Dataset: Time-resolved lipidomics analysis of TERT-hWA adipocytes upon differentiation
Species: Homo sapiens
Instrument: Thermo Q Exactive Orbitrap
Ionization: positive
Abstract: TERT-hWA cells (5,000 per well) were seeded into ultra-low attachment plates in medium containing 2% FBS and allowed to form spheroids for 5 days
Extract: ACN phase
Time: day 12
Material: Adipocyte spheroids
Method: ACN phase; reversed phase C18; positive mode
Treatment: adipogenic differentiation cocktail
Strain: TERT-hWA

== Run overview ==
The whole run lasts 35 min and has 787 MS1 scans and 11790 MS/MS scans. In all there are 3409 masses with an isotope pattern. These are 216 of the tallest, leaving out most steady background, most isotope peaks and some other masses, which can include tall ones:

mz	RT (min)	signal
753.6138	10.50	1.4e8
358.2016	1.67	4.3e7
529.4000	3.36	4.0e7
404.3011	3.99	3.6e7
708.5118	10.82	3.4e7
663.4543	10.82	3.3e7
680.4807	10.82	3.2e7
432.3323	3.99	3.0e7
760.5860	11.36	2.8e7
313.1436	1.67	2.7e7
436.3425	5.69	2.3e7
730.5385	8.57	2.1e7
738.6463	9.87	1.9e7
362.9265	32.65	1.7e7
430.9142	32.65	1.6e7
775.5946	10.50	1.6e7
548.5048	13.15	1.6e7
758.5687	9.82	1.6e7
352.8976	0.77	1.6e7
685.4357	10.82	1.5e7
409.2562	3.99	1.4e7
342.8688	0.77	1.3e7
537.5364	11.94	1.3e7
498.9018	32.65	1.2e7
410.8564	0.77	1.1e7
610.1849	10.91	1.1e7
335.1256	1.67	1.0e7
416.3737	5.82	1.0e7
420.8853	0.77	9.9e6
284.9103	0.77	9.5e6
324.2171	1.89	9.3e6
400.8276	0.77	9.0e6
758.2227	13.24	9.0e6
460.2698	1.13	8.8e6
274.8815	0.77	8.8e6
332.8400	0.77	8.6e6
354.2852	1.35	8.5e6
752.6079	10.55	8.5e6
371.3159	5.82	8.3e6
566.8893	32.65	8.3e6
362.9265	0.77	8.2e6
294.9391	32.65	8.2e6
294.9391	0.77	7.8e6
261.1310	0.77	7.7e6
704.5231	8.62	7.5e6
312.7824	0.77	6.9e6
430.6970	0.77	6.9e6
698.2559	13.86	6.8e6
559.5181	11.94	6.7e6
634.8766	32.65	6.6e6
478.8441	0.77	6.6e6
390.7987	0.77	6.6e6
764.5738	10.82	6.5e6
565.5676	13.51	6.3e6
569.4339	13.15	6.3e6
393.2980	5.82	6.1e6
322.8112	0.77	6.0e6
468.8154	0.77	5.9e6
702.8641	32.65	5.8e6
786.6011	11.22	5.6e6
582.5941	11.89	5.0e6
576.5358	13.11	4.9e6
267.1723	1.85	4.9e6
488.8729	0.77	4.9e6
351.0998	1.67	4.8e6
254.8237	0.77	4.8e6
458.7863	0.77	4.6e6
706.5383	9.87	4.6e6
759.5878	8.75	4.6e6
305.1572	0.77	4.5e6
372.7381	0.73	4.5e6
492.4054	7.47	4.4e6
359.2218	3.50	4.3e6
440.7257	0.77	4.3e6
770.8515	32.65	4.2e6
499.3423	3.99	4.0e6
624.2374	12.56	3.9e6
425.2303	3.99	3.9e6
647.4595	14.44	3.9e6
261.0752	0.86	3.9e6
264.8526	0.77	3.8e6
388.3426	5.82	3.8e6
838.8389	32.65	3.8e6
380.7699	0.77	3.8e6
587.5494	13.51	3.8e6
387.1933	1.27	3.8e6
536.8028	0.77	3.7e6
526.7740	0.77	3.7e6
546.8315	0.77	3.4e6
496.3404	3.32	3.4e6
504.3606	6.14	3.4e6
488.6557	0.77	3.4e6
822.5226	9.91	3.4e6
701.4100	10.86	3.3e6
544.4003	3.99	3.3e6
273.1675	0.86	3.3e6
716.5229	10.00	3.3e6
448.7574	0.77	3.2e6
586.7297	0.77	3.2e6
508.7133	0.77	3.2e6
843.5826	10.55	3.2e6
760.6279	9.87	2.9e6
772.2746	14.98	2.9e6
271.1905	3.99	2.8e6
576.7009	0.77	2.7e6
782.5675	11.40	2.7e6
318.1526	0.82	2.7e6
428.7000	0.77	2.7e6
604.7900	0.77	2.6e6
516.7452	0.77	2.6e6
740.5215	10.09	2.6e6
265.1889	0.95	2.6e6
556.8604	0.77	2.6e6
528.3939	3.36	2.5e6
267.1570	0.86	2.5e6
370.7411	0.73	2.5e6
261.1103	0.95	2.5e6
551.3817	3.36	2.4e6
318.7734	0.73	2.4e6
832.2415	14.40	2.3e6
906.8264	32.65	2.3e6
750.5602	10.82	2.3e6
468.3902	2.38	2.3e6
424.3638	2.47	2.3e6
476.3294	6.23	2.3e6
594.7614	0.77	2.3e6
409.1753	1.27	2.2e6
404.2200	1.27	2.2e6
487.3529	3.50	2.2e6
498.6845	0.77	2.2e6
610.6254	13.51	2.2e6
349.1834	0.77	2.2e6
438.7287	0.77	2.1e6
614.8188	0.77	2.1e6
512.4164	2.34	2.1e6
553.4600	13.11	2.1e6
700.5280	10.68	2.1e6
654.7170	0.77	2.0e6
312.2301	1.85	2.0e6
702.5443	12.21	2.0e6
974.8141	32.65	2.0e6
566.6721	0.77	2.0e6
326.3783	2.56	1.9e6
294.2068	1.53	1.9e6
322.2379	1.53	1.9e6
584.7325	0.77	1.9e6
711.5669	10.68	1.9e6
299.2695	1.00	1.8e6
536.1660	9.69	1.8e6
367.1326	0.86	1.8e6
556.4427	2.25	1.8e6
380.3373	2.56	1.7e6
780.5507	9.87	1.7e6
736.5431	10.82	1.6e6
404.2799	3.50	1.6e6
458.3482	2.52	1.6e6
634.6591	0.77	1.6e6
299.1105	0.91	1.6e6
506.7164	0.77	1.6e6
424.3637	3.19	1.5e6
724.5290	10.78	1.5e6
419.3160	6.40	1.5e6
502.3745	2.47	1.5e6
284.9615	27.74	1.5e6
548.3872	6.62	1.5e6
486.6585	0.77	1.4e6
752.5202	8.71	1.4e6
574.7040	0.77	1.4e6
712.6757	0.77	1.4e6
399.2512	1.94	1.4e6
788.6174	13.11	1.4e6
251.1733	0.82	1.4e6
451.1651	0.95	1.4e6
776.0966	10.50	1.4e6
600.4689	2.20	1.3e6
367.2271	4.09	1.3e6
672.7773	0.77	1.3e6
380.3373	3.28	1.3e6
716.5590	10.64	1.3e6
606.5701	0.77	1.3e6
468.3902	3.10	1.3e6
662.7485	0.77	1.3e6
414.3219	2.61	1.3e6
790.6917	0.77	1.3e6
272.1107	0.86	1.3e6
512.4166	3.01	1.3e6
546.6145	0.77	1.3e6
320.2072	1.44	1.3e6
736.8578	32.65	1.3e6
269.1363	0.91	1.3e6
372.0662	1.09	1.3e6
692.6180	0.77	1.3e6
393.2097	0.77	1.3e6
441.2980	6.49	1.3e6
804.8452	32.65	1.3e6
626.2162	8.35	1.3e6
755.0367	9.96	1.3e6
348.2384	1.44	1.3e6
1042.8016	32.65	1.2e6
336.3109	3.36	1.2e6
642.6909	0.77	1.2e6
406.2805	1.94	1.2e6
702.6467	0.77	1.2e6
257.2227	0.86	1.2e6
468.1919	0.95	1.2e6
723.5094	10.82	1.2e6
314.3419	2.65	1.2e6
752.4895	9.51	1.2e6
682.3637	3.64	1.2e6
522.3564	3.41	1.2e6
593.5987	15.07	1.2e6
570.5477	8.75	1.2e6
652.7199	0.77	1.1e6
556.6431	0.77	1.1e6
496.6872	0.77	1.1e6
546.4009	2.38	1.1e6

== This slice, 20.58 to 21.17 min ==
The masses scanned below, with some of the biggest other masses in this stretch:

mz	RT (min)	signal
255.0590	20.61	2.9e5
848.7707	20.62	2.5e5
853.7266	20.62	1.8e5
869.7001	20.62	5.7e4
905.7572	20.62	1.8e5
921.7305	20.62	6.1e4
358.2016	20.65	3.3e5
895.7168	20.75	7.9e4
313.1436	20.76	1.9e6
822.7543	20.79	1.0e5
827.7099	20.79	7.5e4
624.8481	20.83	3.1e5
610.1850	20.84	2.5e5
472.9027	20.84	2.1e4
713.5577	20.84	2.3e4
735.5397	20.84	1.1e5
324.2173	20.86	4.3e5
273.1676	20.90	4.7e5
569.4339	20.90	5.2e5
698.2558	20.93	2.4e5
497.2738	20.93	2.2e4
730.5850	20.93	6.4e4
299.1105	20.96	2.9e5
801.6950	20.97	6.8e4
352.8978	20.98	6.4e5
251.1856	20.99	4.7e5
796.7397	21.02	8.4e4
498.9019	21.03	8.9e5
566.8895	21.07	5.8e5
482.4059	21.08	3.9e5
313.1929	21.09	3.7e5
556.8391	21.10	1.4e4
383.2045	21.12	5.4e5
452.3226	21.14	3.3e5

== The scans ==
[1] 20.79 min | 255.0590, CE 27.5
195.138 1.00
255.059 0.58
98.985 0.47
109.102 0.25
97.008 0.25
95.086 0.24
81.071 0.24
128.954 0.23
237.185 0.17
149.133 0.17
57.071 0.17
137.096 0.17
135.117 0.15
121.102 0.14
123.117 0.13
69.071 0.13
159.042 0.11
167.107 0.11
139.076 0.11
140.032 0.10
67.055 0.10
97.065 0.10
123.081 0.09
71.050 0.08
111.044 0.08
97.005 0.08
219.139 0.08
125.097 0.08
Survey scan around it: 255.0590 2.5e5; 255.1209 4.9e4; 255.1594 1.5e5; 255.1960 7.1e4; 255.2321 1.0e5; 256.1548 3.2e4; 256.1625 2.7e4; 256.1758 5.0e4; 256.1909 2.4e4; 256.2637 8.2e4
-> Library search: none. Formula: undetermined. The spectrum may be mixed.

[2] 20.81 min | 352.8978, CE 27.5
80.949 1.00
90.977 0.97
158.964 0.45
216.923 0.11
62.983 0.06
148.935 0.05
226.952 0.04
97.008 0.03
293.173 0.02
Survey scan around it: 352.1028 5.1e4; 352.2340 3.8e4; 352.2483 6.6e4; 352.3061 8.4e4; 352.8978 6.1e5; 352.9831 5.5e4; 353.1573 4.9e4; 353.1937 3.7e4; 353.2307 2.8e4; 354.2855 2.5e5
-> Reads as inorganic or metal-containing ion. (p = 0.80)

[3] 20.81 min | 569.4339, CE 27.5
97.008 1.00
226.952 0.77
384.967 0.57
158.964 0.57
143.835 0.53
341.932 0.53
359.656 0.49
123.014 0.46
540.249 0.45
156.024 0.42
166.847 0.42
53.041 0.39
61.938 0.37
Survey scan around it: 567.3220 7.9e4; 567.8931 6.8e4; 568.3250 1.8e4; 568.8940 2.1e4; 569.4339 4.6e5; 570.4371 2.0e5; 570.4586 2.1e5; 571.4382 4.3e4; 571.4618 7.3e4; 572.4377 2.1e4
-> The ion is C35H62KO3+. Another ion of the same compound would help confirm this. Some main peaks are unassigned, so the spectrum may be mixed.

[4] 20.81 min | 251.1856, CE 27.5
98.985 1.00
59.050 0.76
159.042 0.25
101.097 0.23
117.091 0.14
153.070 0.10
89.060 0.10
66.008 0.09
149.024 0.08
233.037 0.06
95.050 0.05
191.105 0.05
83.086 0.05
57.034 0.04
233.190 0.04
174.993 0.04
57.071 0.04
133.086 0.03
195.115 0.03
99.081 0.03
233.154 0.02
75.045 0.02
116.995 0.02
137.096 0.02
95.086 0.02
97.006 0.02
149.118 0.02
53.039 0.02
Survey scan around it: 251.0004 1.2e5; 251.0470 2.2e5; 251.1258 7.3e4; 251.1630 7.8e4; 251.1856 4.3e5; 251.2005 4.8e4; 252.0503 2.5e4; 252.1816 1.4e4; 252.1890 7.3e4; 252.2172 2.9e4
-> C12H27O5+; most likely C12H26O5 as [M+H]+. No structure assigned. The spectrum may be mixed.

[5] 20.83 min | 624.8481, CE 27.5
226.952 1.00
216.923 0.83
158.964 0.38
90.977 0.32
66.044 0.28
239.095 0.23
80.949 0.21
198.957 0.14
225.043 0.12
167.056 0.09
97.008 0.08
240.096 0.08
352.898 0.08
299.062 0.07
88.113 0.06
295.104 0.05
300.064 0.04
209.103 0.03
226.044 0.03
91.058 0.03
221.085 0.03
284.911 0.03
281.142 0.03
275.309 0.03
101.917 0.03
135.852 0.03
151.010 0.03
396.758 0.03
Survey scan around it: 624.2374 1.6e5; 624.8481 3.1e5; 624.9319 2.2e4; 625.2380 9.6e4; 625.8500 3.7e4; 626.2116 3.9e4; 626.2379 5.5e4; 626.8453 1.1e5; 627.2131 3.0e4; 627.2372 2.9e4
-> Reads as inorganic or metal-containing ion. (p = 0.80)

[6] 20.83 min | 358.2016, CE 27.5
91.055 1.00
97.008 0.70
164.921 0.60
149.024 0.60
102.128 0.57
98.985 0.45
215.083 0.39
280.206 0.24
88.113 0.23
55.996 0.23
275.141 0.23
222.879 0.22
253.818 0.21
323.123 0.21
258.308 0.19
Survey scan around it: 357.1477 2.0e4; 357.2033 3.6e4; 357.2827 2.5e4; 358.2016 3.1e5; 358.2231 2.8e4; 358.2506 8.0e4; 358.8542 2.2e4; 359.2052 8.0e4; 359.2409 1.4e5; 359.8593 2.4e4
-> Ion formula probably C21H28NO4+. A better scan would help confirm this. Some main peaks are unassigned, so the spectrum may be mixed.

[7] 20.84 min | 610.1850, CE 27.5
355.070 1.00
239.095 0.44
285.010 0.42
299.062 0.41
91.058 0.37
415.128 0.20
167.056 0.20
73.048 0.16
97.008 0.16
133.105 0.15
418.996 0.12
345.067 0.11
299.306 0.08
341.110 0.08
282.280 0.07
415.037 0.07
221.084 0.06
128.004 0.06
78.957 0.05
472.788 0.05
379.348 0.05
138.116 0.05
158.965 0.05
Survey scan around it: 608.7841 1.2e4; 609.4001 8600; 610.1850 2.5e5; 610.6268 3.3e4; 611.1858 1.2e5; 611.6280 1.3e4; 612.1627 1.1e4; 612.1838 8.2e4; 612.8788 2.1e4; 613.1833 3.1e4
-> Reads as siloxane background ion. (p = 0.95)

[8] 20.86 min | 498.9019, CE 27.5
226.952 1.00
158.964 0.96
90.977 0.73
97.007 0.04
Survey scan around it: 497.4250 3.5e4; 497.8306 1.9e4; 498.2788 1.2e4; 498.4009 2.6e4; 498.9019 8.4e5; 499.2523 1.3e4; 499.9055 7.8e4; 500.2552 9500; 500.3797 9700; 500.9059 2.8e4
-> Reads as salt cluster ion. (p = 0.96)

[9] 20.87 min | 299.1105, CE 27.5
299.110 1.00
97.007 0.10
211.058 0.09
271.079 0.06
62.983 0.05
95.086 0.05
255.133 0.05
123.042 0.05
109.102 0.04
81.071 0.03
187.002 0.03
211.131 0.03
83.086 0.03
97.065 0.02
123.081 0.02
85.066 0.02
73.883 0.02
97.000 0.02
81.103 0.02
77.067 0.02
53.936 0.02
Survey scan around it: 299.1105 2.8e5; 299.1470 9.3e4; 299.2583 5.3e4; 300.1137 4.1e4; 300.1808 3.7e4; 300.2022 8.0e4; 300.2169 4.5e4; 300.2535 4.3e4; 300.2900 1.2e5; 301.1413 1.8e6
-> The ion is C12H20NaO7+. (p = 1.00). Class: Carboxylic acids and derivatives.
Assigned peaks:
  299.110 C12H20NaO7+ precursor
  271.079 C10H16NaO7+
  211.131 C10H20NaO3+
  211.058 C8H12NaO5+
  123.081 C8H11O+
  123.042 C5H8NaO2+
  109.102 C8H13+
  97.065 C6H9O+
  95.086 C7H11+
  85.066 C5H9O+
  83.086 C6H11+
  81.071 C6H9+

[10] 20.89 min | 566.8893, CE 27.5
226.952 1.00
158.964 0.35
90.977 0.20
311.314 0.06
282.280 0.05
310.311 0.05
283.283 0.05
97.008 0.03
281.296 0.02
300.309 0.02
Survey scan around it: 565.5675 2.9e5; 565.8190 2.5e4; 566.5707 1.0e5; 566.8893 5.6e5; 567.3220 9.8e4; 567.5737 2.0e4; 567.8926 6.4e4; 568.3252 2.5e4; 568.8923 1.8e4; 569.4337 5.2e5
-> Reads as salt cluster ion. (p = 0.82)

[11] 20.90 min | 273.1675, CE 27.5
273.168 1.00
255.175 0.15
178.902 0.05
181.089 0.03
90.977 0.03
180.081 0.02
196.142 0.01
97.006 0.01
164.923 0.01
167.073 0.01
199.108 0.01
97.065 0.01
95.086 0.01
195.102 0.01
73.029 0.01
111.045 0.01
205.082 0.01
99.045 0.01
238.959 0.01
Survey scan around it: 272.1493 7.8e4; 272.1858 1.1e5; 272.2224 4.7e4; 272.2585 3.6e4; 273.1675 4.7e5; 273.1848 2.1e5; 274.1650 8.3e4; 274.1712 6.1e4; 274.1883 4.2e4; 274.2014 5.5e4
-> The ion is C12H26NaO5+. Another ion of the same compound would help confirm this.

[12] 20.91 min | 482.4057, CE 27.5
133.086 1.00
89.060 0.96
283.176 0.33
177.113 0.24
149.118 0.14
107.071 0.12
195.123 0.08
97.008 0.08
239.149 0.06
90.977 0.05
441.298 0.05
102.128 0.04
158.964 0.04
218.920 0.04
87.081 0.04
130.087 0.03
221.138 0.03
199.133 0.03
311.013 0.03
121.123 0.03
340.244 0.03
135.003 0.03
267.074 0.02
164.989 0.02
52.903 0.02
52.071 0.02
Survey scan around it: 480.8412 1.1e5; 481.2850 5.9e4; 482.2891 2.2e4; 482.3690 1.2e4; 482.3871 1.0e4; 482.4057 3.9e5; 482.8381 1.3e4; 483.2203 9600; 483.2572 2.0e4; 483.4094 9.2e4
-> C25H56NO7+; most likely C25H52O7 as [M+NH4]+. No structure assigned. (p = 0.90). Class: Organooxygen compounds.
Possible structures for C25H52O7 [M+NH4]+ (probability):
  CCCCCCCCCCCCCOCCOCCOCCOCCOCCOCCO 0.27
  CCCCCCCCCCCC(C)OCCOCCOCCOCCOCCOCCO (in silico) 0.08
  not listed 0.65
Assigned peaks:
  283.176 C12H27O7+
  239.149 C10H23O6+
  195.123 C8H19O5+
  149.118 C7H17O3+
  107.071 C4H11O3+

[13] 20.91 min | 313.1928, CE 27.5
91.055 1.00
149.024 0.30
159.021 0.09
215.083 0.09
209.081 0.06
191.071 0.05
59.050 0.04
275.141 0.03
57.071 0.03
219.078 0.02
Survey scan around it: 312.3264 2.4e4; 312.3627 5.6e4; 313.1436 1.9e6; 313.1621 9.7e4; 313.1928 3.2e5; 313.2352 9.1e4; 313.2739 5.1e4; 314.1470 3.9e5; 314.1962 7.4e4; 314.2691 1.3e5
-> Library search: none. Formula candidates: C17H30O3P+, score 0.18. By mass alone: 91.055 C7H7+. Possible markers: 91.055 (benzyl or tropylium). The spectrum may be mixed.

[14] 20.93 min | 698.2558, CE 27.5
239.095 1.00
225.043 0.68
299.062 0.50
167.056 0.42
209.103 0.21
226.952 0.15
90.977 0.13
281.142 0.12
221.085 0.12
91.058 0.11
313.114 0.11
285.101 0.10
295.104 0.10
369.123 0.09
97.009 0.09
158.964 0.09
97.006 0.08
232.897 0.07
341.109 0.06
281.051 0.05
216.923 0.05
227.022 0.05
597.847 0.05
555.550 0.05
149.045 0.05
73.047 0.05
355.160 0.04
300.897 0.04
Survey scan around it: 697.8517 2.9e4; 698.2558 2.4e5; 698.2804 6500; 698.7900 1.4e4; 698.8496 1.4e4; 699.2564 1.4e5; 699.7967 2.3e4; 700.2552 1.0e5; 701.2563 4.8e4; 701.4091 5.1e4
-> Reads as siloxane background ion. (p = 0.95)

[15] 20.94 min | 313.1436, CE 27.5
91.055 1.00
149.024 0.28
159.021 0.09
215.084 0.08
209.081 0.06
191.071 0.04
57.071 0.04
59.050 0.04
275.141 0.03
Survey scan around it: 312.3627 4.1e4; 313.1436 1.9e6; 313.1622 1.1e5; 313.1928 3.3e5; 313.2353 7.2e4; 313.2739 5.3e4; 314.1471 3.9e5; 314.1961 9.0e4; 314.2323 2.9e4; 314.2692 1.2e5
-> Likely Benzyl butyl phthalate, CCCCOC(=O)c1ccccc1C(=O)OCc1ccccc1 or a close isomer (C19H20O4, [M+H]+). (p = 0.83). Class: Benzene and substituted derivatives.
Assigned peaks:
  209.081 C11H13O4+
  191.071 C11H11O3+
  149.024 C8H5O3+
  91.055 C7H7+

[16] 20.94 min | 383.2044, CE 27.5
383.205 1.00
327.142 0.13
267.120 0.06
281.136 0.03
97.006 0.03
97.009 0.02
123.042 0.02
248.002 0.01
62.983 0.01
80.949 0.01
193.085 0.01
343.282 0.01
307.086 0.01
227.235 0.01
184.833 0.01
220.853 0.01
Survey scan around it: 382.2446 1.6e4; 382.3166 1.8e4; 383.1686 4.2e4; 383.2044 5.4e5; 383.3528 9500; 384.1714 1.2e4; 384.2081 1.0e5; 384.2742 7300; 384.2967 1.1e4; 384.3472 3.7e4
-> Tentatively Tributyl citrate, CCCCOC(=O)CC(O)(CC(=O)OCCCC)C(=O)OCCCC (C18H32O7, [M+Na]+). (p = 0.63). Class: Carboxylic acids and derivatives.
Possible structures for C18H32O7 [M+Na]+ (probability):
  Tributyl citrate, CCCCOC(=O)CC(O)(CC(=O)OCCCC)C(=O)OCCCC 0.63
  tris(2-methylpropyl) 2-hydroxypropane-1,2,3-tricarboxylate, CC(C)COC(=O)CC(O)(CC(=O)OCC(C)C)C(=O)OCC(C)C 0.07
  not listed 0.30
Assigned peaks:
  383.205 C18H32NaO7+ precursor
  327.142 C14H24NaO7+
  281.136 C13H22NaO5+
  267.120 C12H20NaO5+
  123.042 C5H8NaO2+

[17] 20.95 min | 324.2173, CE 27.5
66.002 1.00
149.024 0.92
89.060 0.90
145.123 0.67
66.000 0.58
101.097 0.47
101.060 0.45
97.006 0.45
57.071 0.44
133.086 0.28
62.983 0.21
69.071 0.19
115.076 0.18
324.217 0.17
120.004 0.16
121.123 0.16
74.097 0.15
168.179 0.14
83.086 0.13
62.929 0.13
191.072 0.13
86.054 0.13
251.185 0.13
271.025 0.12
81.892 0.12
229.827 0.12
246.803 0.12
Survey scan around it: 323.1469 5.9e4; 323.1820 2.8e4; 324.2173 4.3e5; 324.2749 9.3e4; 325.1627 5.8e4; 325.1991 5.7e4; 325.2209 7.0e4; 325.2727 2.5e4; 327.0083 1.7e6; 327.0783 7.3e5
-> Ion formula probably C18H30NO4+. (p = 0.67).
Assigned peaks:
  324.217 C18H30NO4+ precursor
  149.024 C8H5O3+
  145.123 C8H17O2+
  115.076 C6H11O2+
  101.097 C6H13O+
  101.060 C5H9O2+
  83.086 C6H11+
  74.097 C4H12N+
  69.071 C5H9+
  57.071 C4H9+

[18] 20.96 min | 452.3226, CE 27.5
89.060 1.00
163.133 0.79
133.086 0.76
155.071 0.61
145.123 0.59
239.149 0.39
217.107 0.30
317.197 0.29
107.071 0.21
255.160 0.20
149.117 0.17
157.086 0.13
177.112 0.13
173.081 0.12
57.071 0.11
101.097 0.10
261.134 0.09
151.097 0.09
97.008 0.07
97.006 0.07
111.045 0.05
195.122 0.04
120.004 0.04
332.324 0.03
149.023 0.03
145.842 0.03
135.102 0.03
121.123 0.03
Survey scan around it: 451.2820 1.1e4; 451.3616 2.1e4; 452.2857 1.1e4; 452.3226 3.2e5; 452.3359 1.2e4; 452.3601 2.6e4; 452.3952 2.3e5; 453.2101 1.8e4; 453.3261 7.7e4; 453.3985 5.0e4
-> [M+NH4]+ of C22H42O8, probably Bis[2-(2-butoxyethoxy)ethyl] hexandioate, CCCCOCCOCCOC(=O)CCCCC(=O)OCCOCCOCCCC. (p = 0.72).
Possible structures for C22H42O8 [M+NH4]+ (probability):
  Bis[2-(2-butoxyethoxy)ethyl] hexandioate, CCCCOCCOCCOC(=O)CCCCC(=O)OCCOCCOCCCC 0.72
  not listed 0.28
Assigned peaks:
  239.149 C10H23O6+
  217.107 C10H17O5+
  195.122 C8H19O5+
  177.112 C8H17O4+
  173.081 C8H13O4+
  163.133 C8H19O3+ (*OCCOCCOCCCC)
  157.086 C8H13O3+
  155.071 C8H11O3+
  151.097 C6H15O4+
  149.117 C7H17O3+
  145.123 C8H17O2+ (*CCOCCOCCCC)
  133.086 C6H13O3+
  111.045 C6H7O2+
  107.071 C4H11O3+
  101.097 C6H13O+ (*CCOCCCC)
  89.060 C4H9O2+
  57.071 C4H9+ (*CCCC)

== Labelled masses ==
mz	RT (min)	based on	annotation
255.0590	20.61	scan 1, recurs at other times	unassigned (perhaps background, or a peak's tail)
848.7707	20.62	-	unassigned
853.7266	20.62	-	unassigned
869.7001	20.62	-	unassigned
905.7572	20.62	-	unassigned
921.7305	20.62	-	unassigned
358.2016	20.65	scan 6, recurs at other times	tentatively C21H28NO4+ (the spectrum may be mixed) (perhaps background, or a peak's tail)
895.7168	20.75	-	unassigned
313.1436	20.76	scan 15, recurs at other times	likely Benzyl butyl phthalate or an isomer, C19H20O4 [M+H]+, usually a lab contaminant (perhaps background, or a peak's tail)
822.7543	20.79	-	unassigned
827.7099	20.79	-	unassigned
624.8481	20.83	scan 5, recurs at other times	probably an inorganic or metal-containing ion (perhaps background, or a peak's tail)
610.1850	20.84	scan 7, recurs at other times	probably a siloxane background ion (perhaps background, or a peak's tail)
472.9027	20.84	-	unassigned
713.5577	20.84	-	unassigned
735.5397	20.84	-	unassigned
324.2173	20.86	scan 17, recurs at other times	tentatively C18H30NO4+ (perhaps background, or a peak's tail)
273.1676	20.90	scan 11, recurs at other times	probably C12H26NaO5+ (perhaps background, or a peak's tail)
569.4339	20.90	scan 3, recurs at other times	probably C35H62KO3+ (the spectrum may be mixed) (perhaps background, or a peak's tail)
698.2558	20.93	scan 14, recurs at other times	probably a siloxane background ion (perhaps background, or a peak's tail)
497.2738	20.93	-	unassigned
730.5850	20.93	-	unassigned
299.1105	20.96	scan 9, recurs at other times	C12H20NaO7+ (perhaps background, or a peak's tail)
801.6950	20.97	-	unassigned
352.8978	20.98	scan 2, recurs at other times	probably an inorganic or metal-containing ion (perhaps background, or a peak's tail)
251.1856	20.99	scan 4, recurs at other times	probably C12H26O5 [M+H]+ (the spectrum may be mixed) (perhaps background, or a peak's tail)
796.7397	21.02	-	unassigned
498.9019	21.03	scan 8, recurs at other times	probably a salt cluster ion (perhaps background, or a peak's tail)
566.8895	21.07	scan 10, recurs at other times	probably a salt cluster ion (perhaps background, or a peak's tail)
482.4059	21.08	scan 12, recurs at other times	probably C25H52O7 [M+NH4]+ (perhaps background, or a peak's tail)
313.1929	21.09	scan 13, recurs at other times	unassigned (perhaps background, or a peak's tail)
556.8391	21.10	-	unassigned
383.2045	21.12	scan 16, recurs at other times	tentatively Tributyl citrate, C18H32O7 [M+Na]+, usually a lab contaminant (perhaps background, or a peak's tail)
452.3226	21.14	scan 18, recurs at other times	likely Bis[2-(2-butoxyethoxy)ethyl] hexandioate, C22H42O8 [M+NH4]+, usually a lab contaminant (perhaps background, or a peak's tail)